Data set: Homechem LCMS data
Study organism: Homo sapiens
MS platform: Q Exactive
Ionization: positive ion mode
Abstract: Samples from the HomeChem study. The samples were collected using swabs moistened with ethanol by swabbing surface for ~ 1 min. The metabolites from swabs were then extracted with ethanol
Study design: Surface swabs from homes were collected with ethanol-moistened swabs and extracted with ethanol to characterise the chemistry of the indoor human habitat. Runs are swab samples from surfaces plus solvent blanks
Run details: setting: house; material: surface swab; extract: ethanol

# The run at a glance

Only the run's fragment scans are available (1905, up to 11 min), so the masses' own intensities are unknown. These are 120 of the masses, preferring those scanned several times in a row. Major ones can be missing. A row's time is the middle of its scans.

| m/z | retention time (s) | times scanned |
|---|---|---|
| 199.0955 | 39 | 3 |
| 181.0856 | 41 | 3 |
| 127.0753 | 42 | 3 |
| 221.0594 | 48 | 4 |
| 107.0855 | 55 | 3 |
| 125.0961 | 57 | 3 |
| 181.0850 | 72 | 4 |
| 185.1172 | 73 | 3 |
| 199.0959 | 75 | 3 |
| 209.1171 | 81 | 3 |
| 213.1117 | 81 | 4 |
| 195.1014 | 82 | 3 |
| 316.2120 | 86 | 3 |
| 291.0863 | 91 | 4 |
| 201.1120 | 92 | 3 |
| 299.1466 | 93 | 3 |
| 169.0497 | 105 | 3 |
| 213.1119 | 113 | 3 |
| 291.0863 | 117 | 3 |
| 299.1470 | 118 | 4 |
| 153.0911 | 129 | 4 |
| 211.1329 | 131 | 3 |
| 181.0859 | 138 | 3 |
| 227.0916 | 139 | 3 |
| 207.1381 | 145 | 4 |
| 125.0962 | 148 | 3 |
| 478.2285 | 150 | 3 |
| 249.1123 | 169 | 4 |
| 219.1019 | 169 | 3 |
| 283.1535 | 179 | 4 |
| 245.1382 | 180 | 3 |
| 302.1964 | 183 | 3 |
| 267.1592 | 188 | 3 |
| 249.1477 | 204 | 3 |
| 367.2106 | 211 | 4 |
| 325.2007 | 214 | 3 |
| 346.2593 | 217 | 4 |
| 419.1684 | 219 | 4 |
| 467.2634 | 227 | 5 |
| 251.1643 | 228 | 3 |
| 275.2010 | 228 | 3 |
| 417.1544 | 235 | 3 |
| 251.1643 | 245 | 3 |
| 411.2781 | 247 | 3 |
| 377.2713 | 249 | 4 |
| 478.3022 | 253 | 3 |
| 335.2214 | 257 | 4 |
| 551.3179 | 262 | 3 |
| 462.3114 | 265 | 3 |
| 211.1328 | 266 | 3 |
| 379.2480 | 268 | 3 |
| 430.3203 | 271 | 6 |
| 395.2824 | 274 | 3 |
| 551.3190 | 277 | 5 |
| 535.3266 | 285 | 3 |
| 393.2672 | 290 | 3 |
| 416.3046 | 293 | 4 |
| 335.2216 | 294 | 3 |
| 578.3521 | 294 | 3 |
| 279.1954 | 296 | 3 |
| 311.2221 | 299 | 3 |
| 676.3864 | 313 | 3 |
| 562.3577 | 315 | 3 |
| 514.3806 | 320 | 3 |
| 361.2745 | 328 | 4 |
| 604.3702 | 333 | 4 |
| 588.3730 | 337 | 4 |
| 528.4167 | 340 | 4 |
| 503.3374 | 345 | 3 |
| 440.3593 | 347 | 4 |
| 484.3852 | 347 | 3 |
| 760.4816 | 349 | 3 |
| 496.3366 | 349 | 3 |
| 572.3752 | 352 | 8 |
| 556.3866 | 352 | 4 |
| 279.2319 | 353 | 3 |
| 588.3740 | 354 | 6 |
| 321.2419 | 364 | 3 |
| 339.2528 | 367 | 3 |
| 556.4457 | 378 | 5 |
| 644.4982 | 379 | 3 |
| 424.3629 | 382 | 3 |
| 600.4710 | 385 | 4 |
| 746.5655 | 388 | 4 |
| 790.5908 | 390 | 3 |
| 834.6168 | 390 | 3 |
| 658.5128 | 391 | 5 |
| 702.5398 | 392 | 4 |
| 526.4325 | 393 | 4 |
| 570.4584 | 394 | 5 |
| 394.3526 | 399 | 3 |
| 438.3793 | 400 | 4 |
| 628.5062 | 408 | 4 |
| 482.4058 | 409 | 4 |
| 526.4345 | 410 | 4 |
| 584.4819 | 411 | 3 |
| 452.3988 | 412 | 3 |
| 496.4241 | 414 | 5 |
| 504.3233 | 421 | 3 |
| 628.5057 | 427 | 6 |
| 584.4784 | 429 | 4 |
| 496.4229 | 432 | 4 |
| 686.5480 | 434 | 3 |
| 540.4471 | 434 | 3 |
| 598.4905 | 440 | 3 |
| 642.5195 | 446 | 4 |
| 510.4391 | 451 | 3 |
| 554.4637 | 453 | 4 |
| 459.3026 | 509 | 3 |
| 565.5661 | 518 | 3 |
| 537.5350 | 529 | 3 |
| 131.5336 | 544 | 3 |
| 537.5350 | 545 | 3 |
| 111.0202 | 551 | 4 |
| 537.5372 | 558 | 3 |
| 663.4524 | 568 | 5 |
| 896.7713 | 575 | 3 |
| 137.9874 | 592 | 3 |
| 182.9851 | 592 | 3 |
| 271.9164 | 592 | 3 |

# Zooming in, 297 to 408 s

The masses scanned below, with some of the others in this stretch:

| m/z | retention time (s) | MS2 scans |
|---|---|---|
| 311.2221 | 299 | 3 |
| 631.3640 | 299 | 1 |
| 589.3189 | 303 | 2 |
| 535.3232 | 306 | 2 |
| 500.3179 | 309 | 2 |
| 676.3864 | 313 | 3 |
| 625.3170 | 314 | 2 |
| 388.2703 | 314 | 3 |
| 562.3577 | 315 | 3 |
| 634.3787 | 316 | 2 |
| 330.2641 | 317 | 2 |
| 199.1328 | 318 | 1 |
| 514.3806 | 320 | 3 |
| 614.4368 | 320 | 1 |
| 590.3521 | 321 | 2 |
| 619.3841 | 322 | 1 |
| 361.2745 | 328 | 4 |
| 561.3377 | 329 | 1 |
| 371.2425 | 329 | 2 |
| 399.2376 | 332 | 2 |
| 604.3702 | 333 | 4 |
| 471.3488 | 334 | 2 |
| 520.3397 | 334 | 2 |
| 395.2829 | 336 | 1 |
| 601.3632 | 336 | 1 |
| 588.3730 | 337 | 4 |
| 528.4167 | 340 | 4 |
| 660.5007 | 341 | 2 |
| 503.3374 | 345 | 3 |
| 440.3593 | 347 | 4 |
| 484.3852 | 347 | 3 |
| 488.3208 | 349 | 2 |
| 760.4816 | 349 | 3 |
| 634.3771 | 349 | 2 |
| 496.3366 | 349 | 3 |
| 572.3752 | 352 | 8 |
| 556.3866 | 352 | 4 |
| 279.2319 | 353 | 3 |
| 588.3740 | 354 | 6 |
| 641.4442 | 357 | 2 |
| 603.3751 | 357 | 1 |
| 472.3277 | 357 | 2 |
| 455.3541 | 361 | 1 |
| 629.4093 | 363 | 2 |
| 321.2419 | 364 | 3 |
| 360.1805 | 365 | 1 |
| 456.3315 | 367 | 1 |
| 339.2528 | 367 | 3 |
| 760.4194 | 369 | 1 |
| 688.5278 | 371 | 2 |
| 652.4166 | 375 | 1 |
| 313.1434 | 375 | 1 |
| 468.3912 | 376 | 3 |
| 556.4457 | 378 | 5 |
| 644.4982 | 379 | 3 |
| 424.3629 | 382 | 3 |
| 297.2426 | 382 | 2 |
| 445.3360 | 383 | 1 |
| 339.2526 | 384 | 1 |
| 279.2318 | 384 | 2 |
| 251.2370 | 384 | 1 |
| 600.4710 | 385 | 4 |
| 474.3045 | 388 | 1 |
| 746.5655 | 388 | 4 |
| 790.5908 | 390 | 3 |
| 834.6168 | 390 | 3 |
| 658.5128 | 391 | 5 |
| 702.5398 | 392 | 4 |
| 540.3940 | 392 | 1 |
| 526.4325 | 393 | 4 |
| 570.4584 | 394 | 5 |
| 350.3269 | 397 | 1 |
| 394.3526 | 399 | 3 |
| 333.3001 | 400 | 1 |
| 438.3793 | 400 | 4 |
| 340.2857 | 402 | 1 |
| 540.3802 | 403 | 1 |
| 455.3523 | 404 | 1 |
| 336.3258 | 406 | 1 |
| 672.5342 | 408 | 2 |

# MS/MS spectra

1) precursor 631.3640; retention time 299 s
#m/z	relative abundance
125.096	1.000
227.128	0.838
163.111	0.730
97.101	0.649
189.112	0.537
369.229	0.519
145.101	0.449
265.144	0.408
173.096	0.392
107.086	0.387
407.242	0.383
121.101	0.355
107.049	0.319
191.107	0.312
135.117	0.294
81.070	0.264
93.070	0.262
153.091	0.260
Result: Candidate ion formulas, none certain: C39H51O7+ 0.51. If right, neutral C39H50O7, [M+H]+. Assuming C39H51O7+: peaks explained: 407.242 C23H35O6+, 369.229 C20H33O6+, 265.144 C15H21O4+, 227.128 C12H19O4+, 191.107 C12H15O2+, 189.112 C9H17O4+, 173.096 C12H13O+, 163.111 C11H15O+, 153.091 C9H13O2+, 145.101 C11H13+, 135.117 C10H15+, 107.086 C8H11+, 107.049 C7H7O+, 97.101 C7H13+, 93.070 C7H9+, 81.070 C6H9+.

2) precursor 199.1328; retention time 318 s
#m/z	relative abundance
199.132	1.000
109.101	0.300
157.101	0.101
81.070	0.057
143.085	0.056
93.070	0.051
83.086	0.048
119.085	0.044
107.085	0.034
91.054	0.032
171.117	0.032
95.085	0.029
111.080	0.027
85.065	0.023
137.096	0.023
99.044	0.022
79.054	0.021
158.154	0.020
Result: C11H19O3+; most likely C11H18O3 as [M+H]+. No structure assigned.
Assigned peaks: 199.132: C11H19O3+ (precursor); 137.096: C9H13O+ (loss of C2H6O2); 119.085: C9H11+; 111.080: C7H11O+ (loss of C4H8O2); 109.101: C8H13+ (loss of C3H6O3); 107.085: C8H11+ (loss of C3H8O3); 99.044: C5H7O2+; 95.085: C7H11+; 93.070: C7H9+; 91.054: C7H7+; 85.065: C5H9O+; 83.086: C6H11+; 81.070: C6H9+; 79.054: C6H7+

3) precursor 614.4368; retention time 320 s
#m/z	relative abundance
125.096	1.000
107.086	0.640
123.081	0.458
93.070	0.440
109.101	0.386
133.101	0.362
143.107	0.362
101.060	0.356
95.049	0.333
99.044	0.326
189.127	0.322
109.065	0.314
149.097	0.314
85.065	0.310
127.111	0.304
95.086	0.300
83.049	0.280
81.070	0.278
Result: Candidate ion formulas, none certain: C32H60N3O8+ 0.56. Assuming C32H60N3O8+: fragments: 189.127 C13H17O+, 149.097 C10H13O+, 143.107 C8H15O2+, 133.101 C10H13+, 127.111 C8H15O+, 109.101 C8H13+, 109.065 C7H9O+, 107.086 C8H11+, 101.060 C5H9O2+, 99.044 C5H7O2+, 95.086 C7H11+, 95.049 C6H7O+, 93.070 C7H9+, 85.065 C5H9O+, 83.049 C5H7O+, 81.070 C6H9+.

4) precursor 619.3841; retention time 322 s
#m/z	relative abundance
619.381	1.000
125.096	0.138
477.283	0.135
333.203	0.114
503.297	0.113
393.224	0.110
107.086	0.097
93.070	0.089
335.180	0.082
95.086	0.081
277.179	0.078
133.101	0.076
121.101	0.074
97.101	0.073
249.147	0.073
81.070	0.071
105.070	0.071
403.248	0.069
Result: Ion formula probably C35H55O9+. A better scan would help confirm this.
Assigned peaks: 619.381: C35H55O9+ (precursor); 477.283: C27H41O7+; 403.248: C24H35O5+; 335.180: C26H23+; 277.179: C17H25O3+; 133.101: C10H13+; 107.086: C8H11+; 105.070: C8H9+; 97.101: C7H13+; 95.086: C7H11+; 93.070: C7H9+; 81.070: C6H9+

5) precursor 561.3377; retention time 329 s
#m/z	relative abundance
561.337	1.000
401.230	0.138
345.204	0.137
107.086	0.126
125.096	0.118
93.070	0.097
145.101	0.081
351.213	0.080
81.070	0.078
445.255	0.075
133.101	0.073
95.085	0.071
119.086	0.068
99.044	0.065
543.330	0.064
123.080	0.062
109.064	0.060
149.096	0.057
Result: C30H50NaO8+; most likely C30H50O8 as [M+Na]+. No structure assigned.
Assigned peaks: 561.337: C30H50NaO8+ (precursor); 543.330: C30H48NaO7+ (loss of H2O); 445.255: C24H38NaO6+; 401.230: C22H34NaO5+; 351.213: C18H32NaO5+; 345.204: C19H30NaO4+; 149.096: C10H13O+; 145.101: C11H13+; 133.101: C10H13+; 119.086: C9H11+; 109.064: C7H9O+; 107.086: C8H11+; 99.044: C5H7O2+; 95.085: C7H11+; 93.070: C7H9+; 81.070: C6H9+

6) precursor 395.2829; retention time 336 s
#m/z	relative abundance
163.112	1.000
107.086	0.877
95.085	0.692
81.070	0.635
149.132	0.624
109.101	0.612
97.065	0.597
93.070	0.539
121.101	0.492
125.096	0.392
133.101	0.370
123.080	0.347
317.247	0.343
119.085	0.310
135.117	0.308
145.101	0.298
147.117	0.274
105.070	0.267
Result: Low-mass fragments fit 163.112 C11H15O+, 149.132 C11H17+, 147.117 C11H15+, 145.101 C11H13+, 135.117 C10H15+, 133.101 C10H13+, 119.085 C9H11+, 109.101 C8H13+, 107.086 C8H11+, 105.070 C8H9+, 97.065 C6H9O+, 95.085 C7H11+, 93.070 C7H9+, 81.070 C6H9+. Candidate ion formulas, none certain: C20H43O5S+ 0.11.

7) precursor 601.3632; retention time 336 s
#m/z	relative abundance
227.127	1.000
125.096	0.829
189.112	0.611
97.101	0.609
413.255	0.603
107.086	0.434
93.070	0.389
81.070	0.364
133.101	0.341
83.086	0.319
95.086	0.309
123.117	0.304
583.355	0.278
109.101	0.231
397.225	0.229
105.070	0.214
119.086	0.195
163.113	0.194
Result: Low-mass fragments fit 133.101 C10H13+, 123.117 C9H15+, 119.086 C9H11+, 109.101 C8H13+, 107.086 C8H11+, 105.070 C8H9+, 97.101 C7H13+, 95.086 C7H11+, 93.070 C7H9+, 83.086 C6H11+, 81.070 C6H9+. Candidate ion formulas, none certain: C37H49N2O5+ 0.47.

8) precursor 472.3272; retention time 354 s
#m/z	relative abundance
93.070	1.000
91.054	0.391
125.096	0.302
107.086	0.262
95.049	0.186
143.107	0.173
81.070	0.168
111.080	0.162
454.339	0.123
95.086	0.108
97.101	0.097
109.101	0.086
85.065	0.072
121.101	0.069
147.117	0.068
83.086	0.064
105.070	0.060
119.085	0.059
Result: Ion formula probably C25H46NO7+.
Assigned peaks: 147.117: C11H15+; 143.107: C8H15O2+; 119.085: C9H11+; 111.080: C7H11O+; 109.101: C8H13+; 107.086: C8H11+; 105.070: C8H9+; 97.101: C7H13+; 95.086: C7H11+; 95.049: C6H7O+; 93.070: C7H9+; 91.054: C7H7+; 85.065: C5H9O+; 83.086: C6H11+; 81.070: C6H9+

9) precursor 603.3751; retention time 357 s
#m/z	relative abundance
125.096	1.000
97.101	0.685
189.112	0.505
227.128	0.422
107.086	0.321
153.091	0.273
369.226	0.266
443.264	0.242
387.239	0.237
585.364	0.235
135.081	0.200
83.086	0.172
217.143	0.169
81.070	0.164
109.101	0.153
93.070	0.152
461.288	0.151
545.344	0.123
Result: C31H55O11+; most likely C31H54O11 as [M+H]+. No structure assigned.
Assigned peaks: 585.364: C31H53O10+ (loss of H2O); 443.264: C23H39O8+; 387.239: C20H35O7+; 369.226: C20H33O6+; 227.128: C12H19O4+; 217.143: C11H21O4+; 189.112: C9H17O4+; 153.091: C9H13O2+; 109.101: C8H13+; 107.086: C8H11+; 97.101: C7H13+; 93.070: C7H9+; 83.086: C6H11+; 81.070: C6H9+

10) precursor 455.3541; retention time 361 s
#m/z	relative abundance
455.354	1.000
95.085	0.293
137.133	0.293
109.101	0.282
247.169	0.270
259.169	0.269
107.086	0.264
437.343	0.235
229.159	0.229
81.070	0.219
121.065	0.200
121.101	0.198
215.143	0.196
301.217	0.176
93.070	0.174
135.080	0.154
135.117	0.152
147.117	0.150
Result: Ion formula probably C30H47O3+. A better scan would help confirm this.
Assigned peaks: 455.354: C30H47O3+ (precursor); 437.343: C30H45O2+ (loss of H2O); 301.217: C20H29O2+; 259.169: C17H23O2+; 247.169: C16H23O2+; 229.159: C16H21O+; 215.143: C15H19O+; 147.117: C11H15+; 137.133: C10H17+; 135.117: C10H15+; 121.065: C8H9O+; 109.101: C8H13+; 107.086: C8H11+; 95.085: C7H11+; 93.070: C7H9+; 81.070: C6H9+

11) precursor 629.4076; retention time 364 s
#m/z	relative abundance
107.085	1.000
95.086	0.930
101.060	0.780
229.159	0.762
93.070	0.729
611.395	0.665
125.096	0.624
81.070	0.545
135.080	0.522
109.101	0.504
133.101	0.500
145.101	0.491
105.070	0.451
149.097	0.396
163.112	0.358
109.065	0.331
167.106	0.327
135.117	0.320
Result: C37H57O8+ fits the precursor's mass; [M+H]+ of C37H56O8. Structure not assigned.
Assigned peaks: 611.395: C37H55O7+ (loss of H2O); 229.159: C16H21O+; 167.106: C10H15O2+; 163.112: C11H15O+; 149.097: C10H13O+; 145.101: C11H13+; 135.117: C10H15+; 133.101: C10H13+; 109.101: C8H13+; 109.065: C7H9O+; 107.085: C8H11+; 105.070: C8H9+; 101.060: C5H9O2+; 95.086: C7H11+; 93.070: C7H9+; 81.070: C6H9+

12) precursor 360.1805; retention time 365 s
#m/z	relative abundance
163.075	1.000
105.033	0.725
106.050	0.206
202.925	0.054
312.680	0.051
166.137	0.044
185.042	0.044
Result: Composition C20H26NO5+; not identified further. Class: Benzene and substituted derivatives.
Assigned peaks: 163.075: C10H11O2+; 105.033: C7H5O+

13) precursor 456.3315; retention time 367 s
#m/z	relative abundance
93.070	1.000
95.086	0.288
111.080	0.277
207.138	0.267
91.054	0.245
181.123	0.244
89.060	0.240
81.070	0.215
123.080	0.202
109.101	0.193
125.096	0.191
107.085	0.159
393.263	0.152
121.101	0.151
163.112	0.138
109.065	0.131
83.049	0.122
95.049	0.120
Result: Candidate ion formulas, none certain: C25H46NO6+ 0.86. Assuming C25H46NO6+: fragment formulas: 393.263 C23H37O5+, 207.138 C13H19O2+, 181.123 C11H17O2+, 163.112 C11H15O+, 111.080 C7H11O+, 109.101 C8H13+, 109.065 C7H9O+, 107.085 C8H11+, 95.086 C7H11+, 95.049 C6H7O+, 93.070 C7H9+, 91.054 C7H7+, 83.049 C5H7O+, 81.070 C6H9+.

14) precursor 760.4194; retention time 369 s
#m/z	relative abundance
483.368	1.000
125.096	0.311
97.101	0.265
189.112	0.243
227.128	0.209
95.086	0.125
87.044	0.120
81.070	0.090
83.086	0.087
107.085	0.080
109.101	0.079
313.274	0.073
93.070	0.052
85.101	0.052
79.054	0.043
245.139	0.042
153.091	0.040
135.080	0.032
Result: Low-mass fragments fit 109.101 C8H13+, 107.085 C8H11+, 97.101 C7H13+, 95.086 C7H11+, 93.070 C7H9+, 87.044 C4H7O2+, 85.101 C6H13+, 83.086 C6H11+, 81.070 C6H9+.

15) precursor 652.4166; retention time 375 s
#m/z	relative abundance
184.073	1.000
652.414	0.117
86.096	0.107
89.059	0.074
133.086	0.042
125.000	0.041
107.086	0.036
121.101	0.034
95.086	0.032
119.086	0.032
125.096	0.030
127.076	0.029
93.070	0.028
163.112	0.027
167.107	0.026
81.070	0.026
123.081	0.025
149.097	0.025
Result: Ion formula probably C32H63NO10P+. Class: Glycerophospholipids.
Assigned peaks: 652.414: C32H63NO10P+ (precursor); 184.073: C5H15NO4P+; 133.086: C6H13O3+; 125.000: C2H6O4P+; 89.059: C4H9O2+; 86.096: C5H12N+

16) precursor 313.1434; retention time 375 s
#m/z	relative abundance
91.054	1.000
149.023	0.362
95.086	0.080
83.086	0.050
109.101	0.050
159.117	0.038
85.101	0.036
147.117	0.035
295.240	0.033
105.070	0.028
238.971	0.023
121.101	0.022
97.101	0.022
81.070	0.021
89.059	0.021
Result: Composition C19H21O4+; not identified further. Class: Benzene and substituted derivatives. May be an in-source fragment.
Assigned peaks: 149.023: C8H5O3+; 109.101: C8H13+; 95.086: C7H11+; 91.054: C7H7+; 83.086: C6H11+

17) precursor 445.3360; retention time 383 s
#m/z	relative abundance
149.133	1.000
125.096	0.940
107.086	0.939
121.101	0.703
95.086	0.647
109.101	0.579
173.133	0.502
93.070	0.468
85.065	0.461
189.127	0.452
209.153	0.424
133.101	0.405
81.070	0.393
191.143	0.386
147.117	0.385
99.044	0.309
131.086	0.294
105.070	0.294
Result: Low-mass fragments fit 173.133 C13H17+, 149.133 C11H17+, 147.117 C11H15+, 133.101 C10H13+, 131.086 C10H11+, 109.101 C8H13+, 107.086 C8H11+, 105.070 C8H9+, 99.044 C5H7O2+, 95.086 C7H11+, 93.070 C7H9+, 85.065 C5H9O+, 81.070 C6H9+. Candidate ion formulas, none certain: C25H49O4S+ 0.11.

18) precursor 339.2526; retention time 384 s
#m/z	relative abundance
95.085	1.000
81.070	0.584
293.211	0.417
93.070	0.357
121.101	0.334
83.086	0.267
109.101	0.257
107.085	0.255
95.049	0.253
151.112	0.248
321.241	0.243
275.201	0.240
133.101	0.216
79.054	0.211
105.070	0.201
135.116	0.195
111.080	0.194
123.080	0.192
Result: A weak lead: FA 18:3;O2 ethyl ester, C20H34O4, [M+H]+.
Assigned peaks: 321.241: C20H33O3+ (loss of H2O); 293.211: C18H29O3+ (loss of C2H6O); 275.201: C18H27O2+; 151.112: C10H15O+; 135.116: C10H15+; 133.101: C10H13+; 111.080: C7H11O+; 109.101: C8H13+; 107.085: C8H11+; 105.070: C8H9+; 95.085: C7H11+; 95.049: C6H7O+; 93.070: C7H9+; 83.086: C6H11+; 81.070: C6H9+; 79.054: C6H7+

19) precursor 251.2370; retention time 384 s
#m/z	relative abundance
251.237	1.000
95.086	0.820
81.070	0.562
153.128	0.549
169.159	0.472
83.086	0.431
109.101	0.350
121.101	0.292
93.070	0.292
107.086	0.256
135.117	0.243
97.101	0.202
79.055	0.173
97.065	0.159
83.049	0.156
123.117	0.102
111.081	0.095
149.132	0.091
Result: Composition C17H31O+; not identified further.
Assigned peaks: 251.237: C17H31O+ (precursor); 169.159: C11H21O+ (loss of C6H10); 153.128: C10H17O+ (loss of C7H14); 149.132: C11H17+; 135.117: C10H15+; 123.117: C9H15+; 111.081: C7H11O+; 109.101: C8H13+; 107.086: C8H11+; 97.101: C7H13+; 97.065: C6H9O+; 95.086: C7H11+; 93.070: C7H9+; 83.086: C6H11+; 83.049: C5H7O+; 81.070: C6H9+; 79.055: C6H7+

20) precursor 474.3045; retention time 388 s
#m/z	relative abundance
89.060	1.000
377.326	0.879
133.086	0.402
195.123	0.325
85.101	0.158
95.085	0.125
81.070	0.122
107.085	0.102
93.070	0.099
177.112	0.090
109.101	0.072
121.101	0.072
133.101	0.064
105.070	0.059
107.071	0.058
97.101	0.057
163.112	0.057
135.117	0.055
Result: Low-mass fragments fit 163.112 C11H15O+, 135.117 C10H15+, 133.101 C10H13+, 133.086 C6H13O3+, 109.101 C8H13+, 107.085 C8H11+, 107.071 C4H11O3+, 105.070 C8H9+, 97.101 C7H13+, 95.085 C7H11+, 93.070 C7H9+, 89.060 C4H9O2+, 85.101 C6H13+, 81.070 C6H9+.

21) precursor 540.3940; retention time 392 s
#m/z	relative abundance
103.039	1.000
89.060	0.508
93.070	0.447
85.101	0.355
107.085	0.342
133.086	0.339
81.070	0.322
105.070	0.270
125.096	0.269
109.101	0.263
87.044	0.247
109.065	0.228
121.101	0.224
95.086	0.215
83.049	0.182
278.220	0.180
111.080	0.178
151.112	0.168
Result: Low-mass fragments fit 151.112 C10H15O+, 133.086 C6H13O3+, 111.080 C7H11O+, 109.101 C8H13+, 109.065 C7H9O+, 107.085 C8H11+, 105.070 C8H9+, 103.039 C4H7O3+, 95.086 C7H11+, 93.070 C7H9+, 89.060 C4H9O2+, 87.044 C4H7O2+, 85.101 C6H13+, 83.049 C5H7O+, 81.070 C6H9+.

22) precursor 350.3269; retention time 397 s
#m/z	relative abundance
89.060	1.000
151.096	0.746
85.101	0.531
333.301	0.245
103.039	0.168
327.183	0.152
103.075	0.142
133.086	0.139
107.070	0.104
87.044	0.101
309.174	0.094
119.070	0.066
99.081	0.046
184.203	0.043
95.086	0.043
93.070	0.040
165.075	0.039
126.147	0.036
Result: C19H44NO4+; most likely C19H40O4 as [M+NH4]+. No structure assigned. Class: Organooxygen compounds.
Candidates for C19H40O4 [M+NH4]+, with the chance of each: 2-[2-(2-tridecoxyethoxy)ethoxy]ethanol, CCCCCCCCCCCCCOCCOCCOCCO 46%; 2-[2-[2-(11-methyldodecoxy)ethoxy]ethoxy]ethanol, CC(C)CCCCCCCCCCOCCOCCOCCO 5%; CCCCCCCCCCCCOCCCOCCOCCO (in silico) 3%; not listed 46%
Assigned peaks: 333.301: C19H41O4+ (loss of NH3); 151.096: C6H15O4+; 119.070: C5H11O3+; 107.070: C4H11O3+; 103.075: C5H11O2+; 103.039: C4H7O3+; 99.081: C6H11O+; 95.086: C7H11+; 87.044: C4H7O2+; 85.101: C6H13+

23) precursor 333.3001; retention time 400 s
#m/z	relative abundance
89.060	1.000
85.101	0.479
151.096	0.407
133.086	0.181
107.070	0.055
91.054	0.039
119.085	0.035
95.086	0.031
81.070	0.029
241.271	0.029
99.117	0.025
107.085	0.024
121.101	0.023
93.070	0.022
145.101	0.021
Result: Comes out with scan 22, and the two masses fit one molecule, C19H40O4, as [M+NH4]+ there and [M+H]+ here. So this ion is probably C19H41O4+.
Assigned peaks: 151.096: C6H15O4+; 107.070: C4H11O3+; 85.101: C6H13+

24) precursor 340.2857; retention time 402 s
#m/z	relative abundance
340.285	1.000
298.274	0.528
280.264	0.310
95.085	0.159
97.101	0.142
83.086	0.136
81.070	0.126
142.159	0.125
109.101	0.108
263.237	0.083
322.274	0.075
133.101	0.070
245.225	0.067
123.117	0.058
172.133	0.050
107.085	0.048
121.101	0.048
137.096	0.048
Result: Composition C20H38NO3+; not identified further.
Assigned peaks: 340.285: C20H38NO3+ (precursor); 322.274: C20H36NO2+ (loss of H2O); 298.274: C18H36NO2+ (loss of C2H2O); 280.264: C18H34NO+ (loss of C2H4O2); 263.237: C18H31O+ (loss of C2H7NO2); 172.133: C9H18NO2+; 142.159: C9H20N+; 137.096: C9H13O+; 133.101: C10H13+; 123.117: C9H15+; 109.101: C8H13+; 107.085: C8H11+; 97.101: C7H13+; 95.085: C7H11+; 83.086: C6H11+; 81.070: C6H9+

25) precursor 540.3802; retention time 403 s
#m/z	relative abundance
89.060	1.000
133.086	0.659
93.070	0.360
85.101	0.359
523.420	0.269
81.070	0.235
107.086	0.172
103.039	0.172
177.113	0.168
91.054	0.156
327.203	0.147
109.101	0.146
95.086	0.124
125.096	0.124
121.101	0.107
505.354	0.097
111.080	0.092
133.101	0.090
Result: Low-mass fragments fit 133.101 C10H13+, 133.086 C6H13O3+, 111.080 C7H11O+, 109.101 C8H13+, 107.086 C8H11+, 103.039 C4H7O3+, 95.086 C7H11+, 93.070 C7H9+, 91.054 C7H7+, 89.060 C4H9O2+, 85.101 C6H13+, 81.070 C6H9+.

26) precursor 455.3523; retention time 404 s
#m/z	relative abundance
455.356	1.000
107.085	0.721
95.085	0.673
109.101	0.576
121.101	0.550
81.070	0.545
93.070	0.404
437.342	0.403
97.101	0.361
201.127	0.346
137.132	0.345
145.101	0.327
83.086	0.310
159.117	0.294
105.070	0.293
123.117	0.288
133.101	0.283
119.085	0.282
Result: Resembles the [M+H]+ spectrum of Ergosterol peroxide (CC(C)C(C)C=CC(C)C1CCC2C1(C)CCC1C23C=CC2(CC(O)CCC12C)OO3, m/z 429.3363); the precursor differs by +C2H2. So [M+H]+ of C30H46O3. Most simply C2H2 more (two carbons and a double bond), position undetermined. Treat the relationship as a lead only.
Assigned peaks: 455.356: C30H47O3+ (precursor); 437.342: C30H45O2+ (loss of H2O); 201.127: C14H17O+; 159.117: C12H15+; 145.101: C11H13+; 137.132: C10H17+; 133.101: C10H13+; 123.117: C9H15+; 119.085: C9H11+; 109.101: C8H13+; 107.085: C8H11+; 105.070: C8H9+; 97.101: C7H13+; 95.085: C7H11+; 93.070: C7H9+; 83.086: C6H11+; 81.070: C6H9+

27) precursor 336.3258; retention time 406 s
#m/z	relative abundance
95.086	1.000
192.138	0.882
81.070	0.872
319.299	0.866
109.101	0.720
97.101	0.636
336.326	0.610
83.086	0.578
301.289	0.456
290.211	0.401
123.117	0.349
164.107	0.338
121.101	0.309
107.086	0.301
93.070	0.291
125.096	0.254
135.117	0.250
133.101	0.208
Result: C22H42NO+; most likely C22H41NO as [M+H]+. No structure assigned.
Assigned peaks: 336.326: C22H42NO+ (precursor); 319.299: C22H39O+ (loss of NH3); 301.289: C22H37+ (loss of H2O + NH3); 135.117: C10H15+; 133.101: C10H13+; 123.117: C9H15+; 109.101: C8H13+; 107.086: C8H11+; 97.101: C7H13+; 95.086: C7H11+; 93.070: C7H9+; 83.086: C6H11+; 81.070: C6H9+

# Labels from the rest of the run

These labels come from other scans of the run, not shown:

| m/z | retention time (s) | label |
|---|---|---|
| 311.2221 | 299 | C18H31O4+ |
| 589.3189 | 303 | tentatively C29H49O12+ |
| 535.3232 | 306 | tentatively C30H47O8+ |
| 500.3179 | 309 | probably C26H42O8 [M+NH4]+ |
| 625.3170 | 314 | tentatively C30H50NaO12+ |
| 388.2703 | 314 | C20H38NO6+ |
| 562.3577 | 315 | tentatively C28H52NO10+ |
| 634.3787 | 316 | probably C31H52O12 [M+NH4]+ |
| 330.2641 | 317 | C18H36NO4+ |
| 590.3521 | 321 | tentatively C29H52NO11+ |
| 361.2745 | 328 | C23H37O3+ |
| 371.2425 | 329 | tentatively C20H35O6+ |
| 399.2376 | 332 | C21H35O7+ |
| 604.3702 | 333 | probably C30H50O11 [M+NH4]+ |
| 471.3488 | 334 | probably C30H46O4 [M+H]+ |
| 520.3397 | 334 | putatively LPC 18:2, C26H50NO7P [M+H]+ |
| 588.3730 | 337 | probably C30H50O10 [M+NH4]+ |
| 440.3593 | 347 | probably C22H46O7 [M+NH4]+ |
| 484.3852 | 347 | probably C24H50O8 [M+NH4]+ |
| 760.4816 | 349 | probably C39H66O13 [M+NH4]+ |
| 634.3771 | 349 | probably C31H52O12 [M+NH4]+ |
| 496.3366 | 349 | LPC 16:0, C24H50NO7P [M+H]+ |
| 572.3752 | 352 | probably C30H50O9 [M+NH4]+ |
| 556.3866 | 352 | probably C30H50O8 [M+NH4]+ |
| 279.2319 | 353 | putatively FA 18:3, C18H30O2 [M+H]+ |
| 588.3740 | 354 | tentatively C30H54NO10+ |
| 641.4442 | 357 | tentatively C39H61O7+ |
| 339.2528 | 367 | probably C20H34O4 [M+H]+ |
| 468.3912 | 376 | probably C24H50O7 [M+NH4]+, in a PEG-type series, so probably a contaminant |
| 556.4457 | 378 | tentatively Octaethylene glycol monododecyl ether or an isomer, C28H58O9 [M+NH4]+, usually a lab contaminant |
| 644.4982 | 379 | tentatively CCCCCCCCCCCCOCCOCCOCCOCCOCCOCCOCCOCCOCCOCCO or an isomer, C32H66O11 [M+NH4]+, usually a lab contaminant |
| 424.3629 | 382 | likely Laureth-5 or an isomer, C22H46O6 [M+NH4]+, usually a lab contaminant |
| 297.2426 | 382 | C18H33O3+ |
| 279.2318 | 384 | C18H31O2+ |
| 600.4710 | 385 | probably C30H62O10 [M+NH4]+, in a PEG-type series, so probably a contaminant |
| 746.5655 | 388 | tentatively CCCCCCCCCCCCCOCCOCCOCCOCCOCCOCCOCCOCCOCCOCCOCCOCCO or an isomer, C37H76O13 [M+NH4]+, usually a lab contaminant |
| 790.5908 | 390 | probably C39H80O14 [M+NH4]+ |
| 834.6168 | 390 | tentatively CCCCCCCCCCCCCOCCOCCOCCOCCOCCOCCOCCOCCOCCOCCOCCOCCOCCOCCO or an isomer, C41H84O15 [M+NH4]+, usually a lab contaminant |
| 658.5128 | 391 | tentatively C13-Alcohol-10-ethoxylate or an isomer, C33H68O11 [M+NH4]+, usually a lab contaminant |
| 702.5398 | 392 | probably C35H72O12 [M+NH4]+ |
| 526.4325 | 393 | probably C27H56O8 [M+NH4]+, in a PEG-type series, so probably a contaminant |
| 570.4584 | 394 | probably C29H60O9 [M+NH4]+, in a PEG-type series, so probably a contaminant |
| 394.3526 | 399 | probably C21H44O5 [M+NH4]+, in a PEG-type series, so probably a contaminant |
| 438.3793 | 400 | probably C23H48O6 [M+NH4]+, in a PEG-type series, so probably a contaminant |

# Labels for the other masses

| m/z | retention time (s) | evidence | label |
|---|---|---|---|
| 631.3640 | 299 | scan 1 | unknown |
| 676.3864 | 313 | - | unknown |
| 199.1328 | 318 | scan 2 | probably C11H18O3 [M+H]+ |
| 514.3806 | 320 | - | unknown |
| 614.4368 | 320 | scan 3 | unknown |
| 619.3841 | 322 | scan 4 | tentatively C35H55O9+ |
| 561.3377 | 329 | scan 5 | probably C30H50O8 [M+Na]+ |
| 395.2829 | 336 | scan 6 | unknown |
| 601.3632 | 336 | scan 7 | unknown |
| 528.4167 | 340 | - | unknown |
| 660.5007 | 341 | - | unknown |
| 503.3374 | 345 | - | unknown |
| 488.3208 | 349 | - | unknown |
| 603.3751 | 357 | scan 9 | probably C31H54O11 [M+H]+ |
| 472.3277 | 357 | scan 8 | tentatively C25H46NO7+ |
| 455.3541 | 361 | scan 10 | tentatively C30H47O3+ |
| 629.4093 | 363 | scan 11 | probably C37H56O8 [M+H]+ |
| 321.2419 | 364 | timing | probably [M+H-H2O]+ of the molecule that gives 339.2528 (C20H34O4) |
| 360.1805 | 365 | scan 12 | C20H26NO5+ |
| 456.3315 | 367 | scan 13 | unknown |
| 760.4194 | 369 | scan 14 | unknown |
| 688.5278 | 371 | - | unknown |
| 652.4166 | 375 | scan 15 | tentatively C32H63NO10P+ |
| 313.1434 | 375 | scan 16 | C19H21O4+ |
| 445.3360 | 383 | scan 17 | unknown |
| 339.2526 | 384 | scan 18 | tentatively FA 18:3;O2 ethyl ester, C20H34O4 [M+H]+ |
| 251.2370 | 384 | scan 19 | C17H31O+ |
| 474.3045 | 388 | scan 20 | unknown |
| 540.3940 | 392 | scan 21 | unknown |
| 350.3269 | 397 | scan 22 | probably C19H40O4 [M+NH4]+, in a PEG-type series, so probably a contaminant |
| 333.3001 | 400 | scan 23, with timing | probably [M+H]+ of the molecule that gives 350.3269 (C19H40O4), in a PEG-type series, so probably a contaminant |
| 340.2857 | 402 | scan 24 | C20H38NO3+ |
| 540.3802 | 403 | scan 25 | unknown |
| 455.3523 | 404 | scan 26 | probably C30H46O3 [M+H]+ |
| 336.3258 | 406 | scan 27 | probably C22H41NO [M+H]+ |
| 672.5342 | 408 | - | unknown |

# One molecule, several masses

- At 367 s, 2 masses probably come from one molecule, C20H34O4: 339.2528 [M+H]+ and 321.2419 [M+H-H2O]+.
- At 397 s, 2 masses probably come from one molecule, C19H40O4, in a PEG-type series, so probably a contaminant: 350.3269 [M+NH4]+ and 333.3001 [M+H]+.